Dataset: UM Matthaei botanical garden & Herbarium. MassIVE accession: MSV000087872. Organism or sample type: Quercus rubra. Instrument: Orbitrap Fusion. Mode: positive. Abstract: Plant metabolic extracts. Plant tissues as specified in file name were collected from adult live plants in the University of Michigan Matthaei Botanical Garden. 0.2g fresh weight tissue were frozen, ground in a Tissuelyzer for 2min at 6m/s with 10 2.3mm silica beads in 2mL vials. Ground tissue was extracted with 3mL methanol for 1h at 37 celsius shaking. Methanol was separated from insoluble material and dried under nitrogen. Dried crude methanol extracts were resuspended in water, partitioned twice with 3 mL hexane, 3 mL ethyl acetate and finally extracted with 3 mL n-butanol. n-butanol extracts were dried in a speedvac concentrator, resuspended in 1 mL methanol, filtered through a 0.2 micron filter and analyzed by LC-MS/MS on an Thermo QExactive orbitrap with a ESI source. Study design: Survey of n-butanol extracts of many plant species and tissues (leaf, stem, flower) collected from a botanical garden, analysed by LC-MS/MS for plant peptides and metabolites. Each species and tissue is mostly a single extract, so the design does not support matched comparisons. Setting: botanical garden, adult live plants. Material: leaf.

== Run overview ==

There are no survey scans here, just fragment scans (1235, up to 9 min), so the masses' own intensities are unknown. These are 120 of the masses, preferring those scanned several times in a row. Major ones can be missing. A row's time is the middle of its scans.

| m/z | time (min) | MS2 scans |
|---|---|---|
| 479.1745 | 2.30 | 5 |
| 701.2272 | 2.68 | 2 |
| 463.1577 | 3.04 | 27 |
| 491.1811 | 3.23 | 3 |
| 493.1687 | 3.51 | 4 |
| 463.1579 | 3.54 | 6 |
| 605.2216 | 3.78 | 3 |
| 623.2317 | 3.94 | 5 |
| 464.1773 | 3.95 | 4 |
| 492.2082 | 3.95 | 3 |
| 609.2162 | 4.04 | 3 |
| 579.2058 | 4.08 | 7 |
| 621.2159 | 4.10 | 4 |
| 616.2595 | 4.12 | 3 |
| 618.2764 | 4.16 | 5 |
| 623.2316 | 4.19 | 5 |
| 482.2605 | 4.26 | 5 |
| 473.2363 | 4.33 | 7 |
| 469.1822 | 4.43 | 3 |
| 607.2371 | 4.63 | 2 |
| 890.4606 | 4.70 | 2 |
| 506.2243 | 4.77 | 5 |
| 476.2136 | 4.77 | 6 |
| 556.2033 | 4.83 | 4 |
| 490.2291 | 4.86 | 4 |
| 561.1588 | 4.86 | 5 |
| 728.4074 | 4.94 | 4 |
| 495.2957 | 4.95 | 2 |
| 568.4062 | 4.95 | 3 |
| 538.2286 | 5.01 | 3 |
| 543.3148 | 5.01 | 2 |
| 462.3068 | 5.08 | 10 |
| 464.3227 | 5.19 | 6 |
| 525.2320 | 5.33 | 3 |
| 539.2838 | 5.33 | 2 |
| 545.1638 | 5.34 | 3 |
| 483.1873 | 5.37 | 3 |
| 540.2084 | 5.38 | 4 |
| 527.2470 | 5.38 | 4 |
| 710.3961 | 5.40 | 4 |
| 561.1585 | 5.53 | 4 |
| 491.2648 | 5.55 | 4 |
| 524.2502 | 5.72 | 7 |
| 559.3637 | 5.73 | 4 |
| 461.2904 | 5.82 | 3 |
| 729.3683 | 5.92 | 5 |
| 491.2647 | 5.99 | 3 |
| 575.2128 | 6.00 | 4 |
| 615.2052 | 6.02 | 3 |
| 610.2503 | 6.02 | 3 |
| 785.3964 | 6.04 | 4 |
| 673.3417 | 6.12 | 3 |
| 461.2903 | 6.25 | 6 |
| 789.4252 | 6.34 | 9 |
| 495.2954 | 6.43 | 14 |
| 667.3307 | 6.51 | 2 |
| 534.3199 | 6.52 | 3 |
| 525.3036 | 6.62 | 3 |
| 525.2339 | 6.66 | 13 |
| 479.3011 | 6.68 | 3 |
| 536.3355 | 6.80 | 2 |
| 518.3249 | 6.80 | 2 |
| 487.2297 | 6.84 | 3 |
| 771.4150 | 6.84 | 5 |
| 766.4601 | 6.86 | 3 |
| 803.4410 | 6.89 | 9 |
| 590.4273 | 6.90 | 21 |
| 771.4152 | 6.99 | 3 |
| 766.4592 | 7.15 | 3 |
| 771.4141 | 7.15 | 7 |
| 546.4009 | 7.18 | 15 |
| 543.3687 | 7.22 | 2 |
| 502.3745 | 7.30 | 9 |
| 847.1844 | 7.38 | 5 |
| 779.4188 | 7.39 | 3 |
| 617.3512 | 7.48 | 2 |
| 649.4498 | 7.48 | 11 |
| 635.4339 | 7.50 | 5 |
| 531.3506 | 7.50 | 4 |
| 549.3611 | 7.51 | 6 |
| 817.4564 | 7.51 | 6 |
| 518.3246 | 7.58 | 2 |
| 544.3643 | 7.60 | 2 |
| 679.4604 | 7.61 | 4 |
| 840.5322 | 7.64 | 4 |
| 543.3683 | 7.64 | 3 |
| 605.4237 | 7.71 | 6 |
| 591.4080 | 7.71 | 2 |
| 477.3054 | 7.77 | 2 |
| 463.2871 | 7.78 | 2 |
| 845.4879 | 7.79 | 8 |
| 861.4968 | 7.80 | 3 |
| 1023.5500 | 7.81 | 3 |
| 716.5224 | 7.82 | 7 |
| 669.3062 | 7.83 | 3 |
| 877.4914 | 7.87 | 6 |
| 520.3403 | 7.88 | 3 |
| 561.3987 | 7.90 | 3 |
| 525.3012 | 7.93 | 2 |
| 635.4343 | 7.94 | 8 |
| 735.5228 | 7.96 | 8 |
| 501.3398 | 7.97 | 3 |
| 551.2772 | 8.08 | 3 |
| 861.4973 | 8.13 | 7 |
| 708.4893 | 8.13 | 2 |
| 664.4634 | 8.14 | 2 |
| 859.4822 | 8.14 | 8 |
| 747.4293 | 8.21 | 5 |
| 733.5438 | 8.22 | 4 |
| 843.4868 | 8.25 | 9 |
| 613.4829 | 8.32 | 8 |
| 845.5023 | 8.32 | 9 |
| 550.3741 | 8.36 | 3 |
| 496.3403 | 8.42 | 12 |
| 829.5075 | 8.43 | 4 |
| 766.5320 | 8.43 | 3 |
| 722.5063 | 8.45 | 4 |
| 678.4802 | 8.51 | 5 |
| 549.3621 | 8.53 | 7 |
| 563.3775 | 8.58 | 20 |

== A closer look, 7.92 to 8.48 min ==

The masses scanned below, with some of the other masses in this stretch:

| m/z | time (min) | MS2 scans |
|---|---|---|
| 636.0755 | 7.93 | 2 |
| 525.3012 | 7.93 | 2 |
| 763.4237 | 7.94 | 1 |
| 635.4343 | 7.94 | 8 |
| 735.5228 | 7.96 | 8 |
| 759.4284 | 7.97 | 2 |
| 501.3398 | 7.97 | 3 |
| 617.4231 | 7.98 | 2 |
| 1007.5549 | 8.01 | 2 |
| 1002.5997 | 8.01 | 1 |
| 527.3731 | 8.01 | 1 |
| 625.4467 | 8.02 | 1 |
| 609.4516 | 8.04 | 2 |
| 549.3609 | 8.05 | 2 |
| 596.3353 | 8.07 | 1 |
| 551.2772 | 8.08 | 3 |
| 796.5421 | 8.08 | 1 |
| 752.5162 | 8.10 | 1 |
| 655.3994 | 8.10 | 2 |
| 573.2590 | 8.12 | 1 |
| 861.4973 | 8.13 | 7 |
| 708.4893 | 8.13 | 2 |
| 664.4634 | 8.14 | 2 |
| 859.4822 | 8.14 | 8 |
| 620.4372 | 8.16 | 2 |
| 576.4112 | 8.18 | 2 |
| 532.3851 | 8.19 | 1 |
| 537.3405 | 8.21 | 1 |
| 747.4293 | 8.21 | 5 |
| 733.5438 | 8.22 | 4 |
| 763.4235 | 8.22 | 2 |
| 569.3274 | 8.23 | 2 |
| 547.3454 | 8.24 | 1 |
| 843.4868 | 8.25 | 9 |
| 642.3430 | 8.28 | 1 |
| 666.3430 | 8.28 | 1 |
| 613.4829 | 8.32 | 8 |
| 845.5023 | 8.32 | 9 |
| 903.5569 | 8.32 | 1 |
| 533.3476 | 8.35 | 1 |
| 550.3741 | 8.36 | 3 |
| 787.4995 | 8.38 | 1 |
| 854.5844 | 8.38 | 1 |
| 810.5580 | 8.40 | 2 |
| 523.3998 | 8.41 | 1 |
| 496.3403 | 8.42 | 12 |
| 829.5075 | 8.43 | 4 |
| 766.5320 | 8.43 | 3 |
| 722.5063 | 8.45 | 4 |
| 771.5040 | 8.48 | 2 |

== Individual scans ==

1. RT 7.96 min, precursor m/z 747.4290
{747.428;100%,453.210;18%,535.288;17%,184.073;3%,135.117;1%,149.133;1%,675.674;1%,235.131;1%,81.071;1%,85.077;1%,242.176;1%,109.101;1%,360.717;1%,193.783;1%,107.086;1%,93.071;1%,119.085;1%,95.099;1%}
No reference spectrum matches. No confident formula. By mass alone: 149.133 C11H17+, 135.117 C10H15+, 81.071 C6H9+.

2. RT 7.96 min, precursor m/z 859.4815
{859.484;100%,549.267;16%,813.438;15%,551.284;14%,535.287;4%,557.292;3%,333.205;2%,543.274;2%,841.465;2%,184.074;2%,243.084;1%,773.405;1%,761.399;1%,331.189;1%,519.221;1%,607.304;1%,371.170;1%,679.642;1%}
Ion formula probably C45H72NaO14+. This scan alone may not settle the call.
Assigned peaks: 859.484: C45H72NaO14+ (precursor); 813.438: C43H66NaO13+; 557.292: C26H46NaO11+; 549.267: C27H42NaO10+; 535.287: C27H44NaO9+; 371.170: C18H27O8+; 331.189: C18H28NaO4+; 243.084: C9H16NaO6+

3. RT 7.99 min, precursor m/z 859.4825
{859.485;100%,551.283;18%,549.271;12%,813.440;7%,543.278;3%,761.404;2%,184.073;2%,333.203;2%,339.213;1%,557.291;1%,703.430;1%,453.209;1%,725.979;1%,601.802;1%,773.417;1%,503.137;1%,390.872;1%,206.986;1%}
Ion formula probably C45H72NaO14+. This scan alone may not settle the call.
Assigned peaks: 859.485: C45H72NaO14+ (precursor); 813.440: C43H66NaO13+; 703.430: C36H63O13+; 557.291: C26H46NaO11+; 549.271: C29H41O10+; 503.137: C19H28NaO14+; 339.213: C17H32NaO5+; 333.203: C18H30NaO4+

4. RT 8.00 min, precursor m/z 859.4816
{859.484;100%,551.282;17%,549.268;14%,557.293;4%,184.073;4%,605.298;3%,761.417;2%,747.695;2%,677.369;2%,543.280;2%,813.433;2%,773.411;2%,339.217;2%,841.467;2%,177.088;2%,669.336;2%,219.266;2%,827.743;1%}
Ion formula probably C45H72NaO14+.
Assigned peaks: 859.484: C45H72NaO14+ (precursor); 677.369: C31H58NaO14+; 605.298: C32H45O11+; 557.293: C26H46NaO11+; 551.282: C27H44NaO10+; 339.217: C19H31O5+; 177.088: C9H14NaO2+

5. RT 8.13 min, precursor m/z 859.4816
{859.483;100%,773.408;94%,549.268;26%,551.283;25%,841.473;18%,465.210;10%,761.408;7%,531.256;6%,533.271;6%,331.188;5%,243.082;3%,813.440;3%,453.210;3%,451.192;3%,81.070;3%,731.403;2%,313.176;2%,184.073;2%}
Ion formula probably C45H72NaO14+.
Assigned peaks: 859.483: C45H72NaO14+ (precursor); 841.473: C45H70NaO13+; 533.271: C27H42NaO9+; 531.256: C27H40NaO9+; 331.188: C18H28NaO4+

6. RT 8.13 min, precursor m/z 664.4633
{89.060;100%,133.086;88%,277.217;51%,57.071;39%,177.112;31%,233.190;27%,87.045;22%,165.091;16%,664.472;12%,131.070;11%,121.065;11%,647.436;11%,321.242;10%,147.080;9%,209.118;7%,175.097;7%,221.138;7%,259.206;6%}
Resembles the [M+NH4]+ spectrum of Nonoxynol-9 (CCCCCCCCCc1ccc(OCCOCCOCCOCCOCCOCCOCCOCCOCCO)cc1, m/z 634.4525); the precursor differs by +CH2O. Ion C34H66NO11+, neutral C34H62O11. The scaffold is a hypothesis.
Assigned peaks: 647.436: C34H63O11+; 321.242: C20H33O3+; 277.217: C18H29O2+; 221.138: C10H21O5+; 209.118: C12H17O3+; 177.112: C8H17O4+; 175.097: C8H15O4+; 165.091: C10H13O2+; 147.080: C10H11O+; 133.086: C6H13O3+; 131.070: C6H11O3+; 121.065: C8H9O+; 89.060: C4H9O2+; 87.045: C4H7O2+; 57.071: C4H9+

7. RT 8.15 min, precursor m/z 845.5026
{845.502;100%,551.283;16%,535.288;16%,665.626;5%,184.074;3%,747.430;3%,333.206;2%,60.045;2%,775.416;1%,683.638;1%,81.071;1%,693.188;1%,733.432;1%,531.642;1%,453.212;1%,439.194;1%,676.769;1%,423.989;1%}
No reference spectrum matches. No confident formula. By mass alone: 81.071 C6H9+, 60.045 C2H6NO+.

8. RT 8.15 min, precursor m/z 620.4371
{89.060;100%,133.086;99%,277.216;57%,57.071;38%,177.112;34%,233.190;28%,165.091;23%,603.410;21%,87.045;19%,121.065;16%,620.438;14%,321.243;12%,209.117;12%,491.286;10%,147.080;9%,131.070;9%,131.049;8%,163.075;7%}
Level 3: related to the [M+NH4]+ ion of Nonoxynol-9, CCCCCCCCCc1ccc(OCCOCCOCCOCCOCCOCCOCCOCCOCCO)cc1, with -CH2 (-14.0157 Da). Formula C32H58O10, [M+NH4]+. Suggests one CH2 fewer (demethylated form or lower homolog). The formula is firmer than the structure.
Assigned peaks: 620.438: C32H62NO10+ (precursor); 603.410: C32H59O10+; 491.286: C24H43O10+; 321.243: C20H33O3+; 277.216: C18H29O2+; 233.190: C16H25O+; 209.117: C12H17O3+; 177.112: C8H17O4+; 165.091: C10H13O2+; 147.080: C10H11O+; 133.086: C6H13O3+; 131.070: C6H11O3+; 121.065: C8H9O+; 89.060: C4H9O2+; 87.045: C4H7O2+; 57.071: C4H9+

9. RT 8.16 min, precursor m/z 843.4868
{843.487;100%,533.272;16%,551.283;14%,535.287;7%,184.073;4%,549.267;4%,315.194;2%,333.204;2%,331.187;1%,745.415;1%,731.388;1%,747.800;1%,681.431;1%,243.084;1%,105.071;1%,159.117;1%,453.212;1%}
Ion formula probably C45H72NaO13+.
Assigned peaks: 843.487: C45H72NaO13+ (precursor); 549.267: C27H42NaO10+; 535.287: C27H44NaO9+; 333.204: C18H30NaO4+; 331.187: C18H28NaO4+; 315.194: C18H28NaO3+

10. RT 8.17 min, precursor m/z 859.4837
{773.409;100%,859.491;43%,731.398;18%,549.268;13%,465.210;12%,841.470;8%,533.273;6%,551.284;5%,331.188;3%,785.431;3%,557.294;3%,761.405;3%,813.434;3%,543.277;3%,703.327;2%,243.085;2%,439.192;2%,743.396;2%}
Ion formula probably C45H72NaO14+. This scan alone may not settle the call.
Assigned peaks: 859.491: C45H72NaO14+ (precursor); 841.470: C45H70NaO13+

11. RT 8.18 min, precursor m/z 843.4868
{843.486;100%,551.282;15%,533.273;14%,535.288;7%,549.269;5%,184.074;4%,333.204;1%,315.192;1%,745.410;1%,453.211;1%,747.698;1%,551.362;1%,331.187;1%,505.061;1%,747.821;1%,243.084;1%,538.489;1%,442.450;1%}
Ion formula probably C45H72NaO13+.
Assigned peaks: 843.486: C45H72NaO13+ (precursor); 745.410: C39H62NaO12+; 551.282: C27H44NaO10+; 333.204: C18H30NaO4+; 331.187: C18H28NaO4+; 315.192: C18H28NaO3+; 243.084: C9H16NaO6+

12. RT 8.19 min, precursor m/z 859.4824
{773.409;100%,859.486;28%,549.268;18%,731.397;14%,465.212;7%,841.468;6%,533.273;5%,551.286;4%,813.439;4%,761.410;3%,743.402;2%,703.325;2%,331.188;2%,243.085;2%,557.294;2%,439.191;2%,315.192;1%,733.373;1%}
Ion formula probably C45H72NaO14+.
Assigned peaks: 859.486: C45H72NaO14+ (precursor); 841.468: C45H70NaO13+; 465.212: C24H33O9+

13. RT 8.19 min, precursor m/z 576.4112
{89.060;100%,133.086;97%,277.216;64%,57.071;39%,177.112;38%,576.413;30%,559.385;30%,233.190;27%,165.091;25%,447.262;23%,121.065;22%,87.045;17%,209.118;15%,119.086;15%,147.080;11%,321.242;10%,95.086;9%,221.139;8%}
Tentatively Anapoe-X-114, CC(C)(C)CC(C)(C)c1ccc(OCCOCCOCCOCCOCCOCCOCCOCCO)cc1 (C30H54O9, [M+NH4]+).
Chance of each structure for C30H54O9 [M+NH4]+: 53% Anapoe-X-114, CC(C)(C)CC(C)(C)c1ccc(OCCOCCOCCOCCOCCOCCOCCOCCO)cc1; 11% CCCCCCCCc1ccc(OCCOCCOCCOCCOCCOCCOCCOCCO)cc1; 36% something else
Assigned peaks: 576.413: C30H58NO9+ (precursor); 559.385: C30H55O9+; 277.216: C18H29O2+; 233.190: C16H25O+; 221.139: C10H21O5+; 209.118: C12H17O3+; 177.112: C8H17O4+; 165.091: C10H13O2+; 147.080: C10H11O+; 133.086: C6H13O3+; 121.065: C8H9O+; 119.086: C9H11+; 95.086: C7H11+; 89.060: C4H9O2+; 87.045: C4H7O2+; 57.071: C4H9+

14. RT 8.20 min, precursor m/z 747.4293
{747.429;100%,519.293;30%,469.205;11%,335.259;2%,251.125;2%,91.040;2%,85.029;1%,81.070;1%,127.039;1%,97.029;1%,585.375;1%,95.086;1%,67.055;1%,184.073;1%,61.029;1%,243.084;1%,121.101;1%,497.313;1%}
C39H64NaO12+; most likely C39H64O12 as [M+Na]+. No structure assigned.
Assigned peaks: 747.429: C39H64NaO12+ (precursor); 335.259: C21H35O3+; 251.125: C12H20NaO4+; 91.040: C3H7O3+; 85.029: C4H5O2+

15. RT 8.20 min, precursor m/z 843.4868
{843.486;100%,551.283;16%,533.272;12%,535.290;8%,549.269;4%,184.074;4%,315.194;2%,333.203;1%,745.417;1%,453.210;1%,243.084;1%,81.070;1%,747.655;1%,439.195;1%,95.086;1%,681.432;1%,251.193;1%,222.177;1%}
Ion formula probably C45H72NaO13+.
Assigned peaks: 843.486: C45H72NaO13+ (precursor); 681.432: C39H62NaO8+; 453.210: C21H34NaO9+; 333.203: C18H30NaO4+; 315.194: C18H28NaO3+; 243.084: C9H16NaO6+; 95.086: C7H11+; 81.070: C6H9+

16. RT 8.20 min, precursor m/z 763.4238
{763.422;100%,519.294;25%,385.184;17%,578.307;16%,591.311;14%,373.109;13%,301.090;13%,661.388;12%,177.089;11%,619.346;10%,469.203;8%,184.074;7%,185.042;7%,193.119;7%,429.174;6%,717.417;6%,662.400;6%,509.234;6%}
C39H64NaO13+; most likely C39H64O13 as [M+Na]+. No structure assigned.
Assigned peaks: 763.422: C39H64NaO13+ (precursor); 717.417: C38H62NaO11+; 509.234: C24H38NaO10+; 469.203: C21H34NaO10+; 429.174: C18H30NaO10+; 385.184: C17H30NaO8+; 373.109: C23H17O5+; 301.090: C11H18NaO8+; 193.119: C10H18NaO2+; 185.042: C6H10NaO5+; 177.089: C9H14NaO2+

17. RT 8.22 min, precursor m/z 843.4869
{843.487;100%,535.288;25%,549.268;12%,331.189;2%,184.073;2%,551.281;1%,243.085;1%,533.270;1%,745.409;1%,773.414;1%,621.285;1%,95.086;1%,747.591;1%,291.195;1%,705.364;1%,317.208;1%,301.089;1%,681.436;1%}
Ion formula probably C45H72NaO13+.
Assigned peaks: 843.487: C45H72NaO13+ (precursor); 551.281: C27H44NaO10+; 331.189: C18H28NaO4+

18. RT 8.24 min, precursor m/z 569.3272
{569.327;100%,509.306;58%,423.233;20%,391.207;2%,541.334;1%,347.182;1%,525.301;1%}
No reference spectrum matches. Formula candidates: C37H45O5+ 0.59. The first would be C37H44O5 as [M+H]+. Under C37H45O5+: peaks explained: 509.306 C35H41O3+, 423.233 C30H31O2+. Neutral losses: C2H4O2 to 509.306.

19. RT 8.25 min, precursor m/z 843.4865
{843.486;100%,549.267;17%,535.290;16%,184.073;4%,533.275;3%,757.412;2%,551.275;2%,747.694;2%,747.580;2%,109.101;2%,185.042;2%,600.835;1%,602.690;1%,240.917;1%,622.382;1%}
Ion formula probably C45H72NaO13+.
Assigned peaks: 843.486: C45H72NaO13+ (precursor); 757.412: C40H62NaO12+; 185.042: C6H10NaO5+; 109.101: C8H13+

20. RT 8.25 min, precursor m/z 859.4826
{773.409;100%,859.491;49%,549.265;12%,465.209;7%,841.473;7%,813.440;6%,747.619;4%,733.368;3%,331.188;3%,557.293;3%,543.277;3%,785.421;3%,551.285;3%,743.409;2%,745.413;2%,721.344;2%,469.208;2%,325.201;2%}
Ion formula probably C45H72NaO14+.
Assigned peaks: 859.491: C45H72NaO14+ (precursor); 841.473: C45H70NaO13+; 813.440: C43H66NaO13+; 549.265: C27H42NaO10+; 465.209: C22H34NaO9+

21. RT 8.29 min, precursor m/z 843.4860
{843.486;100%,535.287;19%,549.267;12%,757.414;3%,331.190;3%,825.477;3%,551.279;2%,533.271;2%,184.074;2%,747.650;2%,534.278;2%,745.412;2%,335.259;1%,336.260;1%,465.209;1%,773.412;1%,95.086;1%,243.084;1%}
Ion formula probably C45H72NaO13+.
Assigned peaks: 843.486: C45H72NaO13+ (precursor); 825.477: C45H70NaO12+; 773.412: C40H62NaO13+; 745.412: C39H62NaO12+; 535.287: C27H44NaO9+; 533.271: C27H42NaO9+; 465.209: C22H34NaO9+; 335.259: C21H35O3+; 243.084: C9H16NaO6+; 95.086: C7H11+

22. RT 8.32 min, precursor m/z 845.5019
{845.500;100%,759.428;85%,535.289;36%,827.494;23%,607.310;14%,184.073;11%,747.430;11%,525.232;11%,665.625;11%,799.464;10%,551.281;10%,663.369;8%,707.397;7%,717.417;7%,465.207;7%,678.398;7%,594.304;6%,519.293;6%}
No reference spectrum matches. No confident formula. Neutral losses: H2O to 827.494, C2H6O to 799.464.

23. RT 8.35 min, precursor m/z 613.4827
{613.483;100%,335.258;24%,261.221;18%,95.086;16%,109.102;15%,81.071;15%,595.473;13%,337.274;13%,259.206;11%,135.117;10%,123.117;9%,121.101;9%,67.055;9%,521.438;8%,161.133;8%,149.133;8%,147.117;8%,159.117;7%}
The ion is C39H65O5+.
Assigned peaks: 613.483: C39H65O5+ (precursor); 595.473: C39H63O4+; 521.438: C36H57O2+; 337.274: C21H37O3+; 335.258: C21H35O3+; 261.221: C18H29O+; 259.206: C18H27O+; 161.133: C12H17+; 159.117: C12H15+; 149.133: C11H17+; 147.117: C11H15+; 135.117: C10H15+; 123.117: C9H15+; 121.101: C9H13+; 109.102: C8H13+; 95.086: C7H11+; 81.071: C6H9+; 67.055: C5H7+

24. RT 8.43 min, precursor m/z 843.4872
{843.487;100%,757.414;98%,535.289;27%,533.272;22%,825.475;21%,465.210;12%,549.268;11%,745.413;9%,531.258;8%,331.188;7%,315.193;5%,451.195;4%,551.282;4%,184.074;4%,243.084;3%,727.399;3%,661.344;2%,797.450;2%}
C45H72NaO13+; most likely C45H72O13 as [M+Na]+. No structure assigned.
Assigned peaks: 843.487: C45H72NaO13+ (precursor); 825.475: C45H70NaO12+; 551.282: C27H44NaO10+; 465.210: C22H34NaO9+; 331.188: C18H28NaO4+; 315.193: C18H28NaO3+

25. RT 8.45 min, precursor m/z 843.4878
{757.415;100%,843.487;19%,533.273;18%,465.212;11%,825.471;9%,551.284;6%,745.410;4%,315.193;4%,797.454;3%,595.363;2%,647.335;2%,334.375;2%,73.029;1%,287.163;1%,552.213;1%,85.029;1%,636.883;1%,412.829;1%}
C45H72NaO13+; most likely C45H72O13 as [M+Na]+. No structure assigned. This scan alone may not settle the call.

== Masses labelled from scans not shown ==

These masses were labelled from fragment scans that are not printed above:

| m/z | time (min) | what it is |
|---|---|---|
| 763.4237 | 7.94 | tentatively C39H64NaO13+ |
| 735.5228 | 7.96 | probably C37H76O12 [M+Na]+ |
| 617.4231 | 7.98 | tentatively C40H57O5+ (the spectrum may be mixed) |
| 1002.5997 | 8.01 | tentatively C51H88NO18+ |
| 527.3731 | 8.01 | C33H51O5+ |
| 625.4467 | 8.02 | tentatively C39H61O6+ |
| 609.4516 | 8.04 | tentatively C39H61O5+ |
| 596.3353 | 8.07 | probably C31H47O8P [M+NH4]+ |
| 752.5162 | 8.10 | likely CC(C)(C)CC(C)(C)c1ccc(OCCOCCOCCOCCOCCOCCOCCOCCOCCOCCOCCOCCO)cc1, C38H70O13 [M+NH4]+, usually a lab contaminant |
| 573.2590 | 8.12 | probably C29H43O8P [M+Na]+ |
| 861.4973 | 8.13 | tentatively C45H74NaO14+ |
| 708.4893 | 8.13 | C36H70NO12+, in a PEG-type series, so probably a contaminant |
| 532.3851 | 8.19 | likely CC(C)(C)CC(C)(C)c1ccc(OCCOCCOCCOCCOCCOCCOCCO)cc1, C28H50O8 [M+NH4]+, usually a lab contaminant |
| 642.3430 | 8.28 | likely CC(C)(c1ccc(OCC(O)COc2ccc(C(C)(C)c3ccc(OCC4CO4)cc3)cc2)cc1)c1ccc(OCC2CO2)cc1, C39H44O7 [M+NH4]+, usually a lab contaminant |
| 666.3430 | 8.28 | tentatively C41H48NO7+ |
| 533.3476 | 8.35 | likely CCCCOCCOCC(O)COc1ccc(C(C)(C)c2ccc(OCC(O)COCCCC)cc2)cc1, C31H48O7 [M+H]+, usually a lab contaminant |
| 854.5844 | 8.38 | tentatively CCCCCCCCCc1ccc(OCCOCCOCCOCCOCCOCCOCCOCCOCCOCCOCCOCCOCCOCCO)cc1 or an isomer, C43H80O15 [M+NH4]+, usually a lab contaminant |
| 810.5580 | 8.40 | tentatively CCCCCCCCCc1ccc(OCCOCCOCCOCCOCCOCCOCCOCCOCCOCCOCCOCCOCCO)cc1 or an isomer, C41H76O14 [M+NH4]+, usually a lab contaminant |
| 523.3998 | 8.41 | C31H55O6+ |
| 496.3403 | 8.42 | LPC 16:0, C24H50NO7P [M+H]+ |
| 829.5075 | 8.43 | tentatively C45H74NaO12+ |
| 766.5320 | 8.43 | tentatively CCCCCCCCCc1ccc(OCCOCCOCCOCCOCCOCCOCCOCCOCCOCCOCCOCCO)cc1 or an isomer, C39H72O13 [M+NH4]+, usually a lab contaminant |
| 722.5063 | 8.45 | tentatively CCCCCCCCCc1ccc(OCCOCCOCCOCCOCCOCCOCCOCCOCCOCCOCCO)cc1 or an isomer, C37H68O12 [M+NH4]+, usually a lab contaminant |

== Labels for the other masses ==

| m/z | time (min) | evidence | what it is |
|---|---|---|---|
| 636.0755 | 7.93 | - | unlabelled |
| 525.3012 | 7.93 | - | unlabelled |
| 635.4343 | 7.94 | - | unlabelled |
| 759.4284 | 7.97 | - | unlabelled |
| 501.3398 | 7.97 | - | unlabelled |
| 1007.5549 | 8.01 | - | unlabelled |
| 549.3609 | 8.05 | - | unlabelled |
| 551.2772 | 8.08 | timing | probably [M+H]+ of the molecule that gives 573.2590 (C29H43O8P) |
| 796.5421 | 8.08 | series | likely a PEG-type polymer or detergent, one of a series 44.026 Da apart in neutral mass |
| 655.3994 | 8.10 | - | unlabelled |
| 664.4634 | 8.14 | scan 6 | probably C34H62O11 [M+NH4]+, in a PEG-type series, so probably a contaminant |
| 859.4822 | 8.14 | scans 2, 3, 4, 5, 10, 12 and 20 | tentatively C45H72NaO14+ |
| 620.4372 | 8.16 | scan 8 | probably C32H58O10 [M+NH4]+, in a PEG-type series, so probably a contaminant |
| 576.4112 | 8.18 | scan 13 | tentatively Anapoe-X-114, C30H54O9 [M+NH4]+, usually a lab contaminant |
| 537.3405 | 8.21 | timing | probably [M+Na]+ of the molecule that gives 532.3851 (C28H50O8), usually a lab contaminant |
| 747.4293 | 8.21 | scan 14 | probably C39H64O12 [M+Na]+ |
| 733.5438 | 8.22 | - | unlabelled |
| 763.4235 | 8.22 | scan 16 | probably C39H64O13 [M+Na]+ |
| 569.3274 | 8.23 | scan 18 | unlabelled |
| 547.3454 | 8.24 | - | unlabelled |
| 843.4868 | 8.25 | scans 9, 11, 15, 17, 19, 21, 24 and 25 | probably C45H72O13 [M+Na]+ |
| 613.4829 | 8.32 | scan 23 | C39H65O5+ |
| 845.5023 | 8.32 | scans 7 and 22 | unlabelled |
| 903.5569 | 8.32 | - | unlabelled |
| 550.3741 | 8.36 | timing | probably [M+NH4]+ of the molecule that gives 533.3476 (C31H48O7), usually a lab contaminant |
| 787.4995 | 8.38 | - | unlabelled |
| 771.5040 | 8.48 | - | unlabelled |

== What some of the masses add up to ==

- At 8.12 min, 2 masses probably come from one molecule, C29H43O8P: 573.2590 [M+Na]+ and 551.2772 [M+H]+.
- At 8.19 min, 2 masses probably come from one molecule, likely CC(C)(C)CC(C)(C)c1ccc(OCCOCCOCCOCCOCCOCCOCCO)cc1 (C28H50O8), usually a lab contaminant: 532.3851 [M+NH4]+ and 537.3405 [M+Na]+.
- At 8.35 min, 2 masses probably come from one molecule, likely CCCCOCCOCC(O)COc1ccc(C(C)(C)c2ccc(OCC(O)COCCCC)cc2)cc1 (C31H48O7), usually a lab contaminant: 533.3476 [M+H]+ and 550.3741 [M+NH4]+.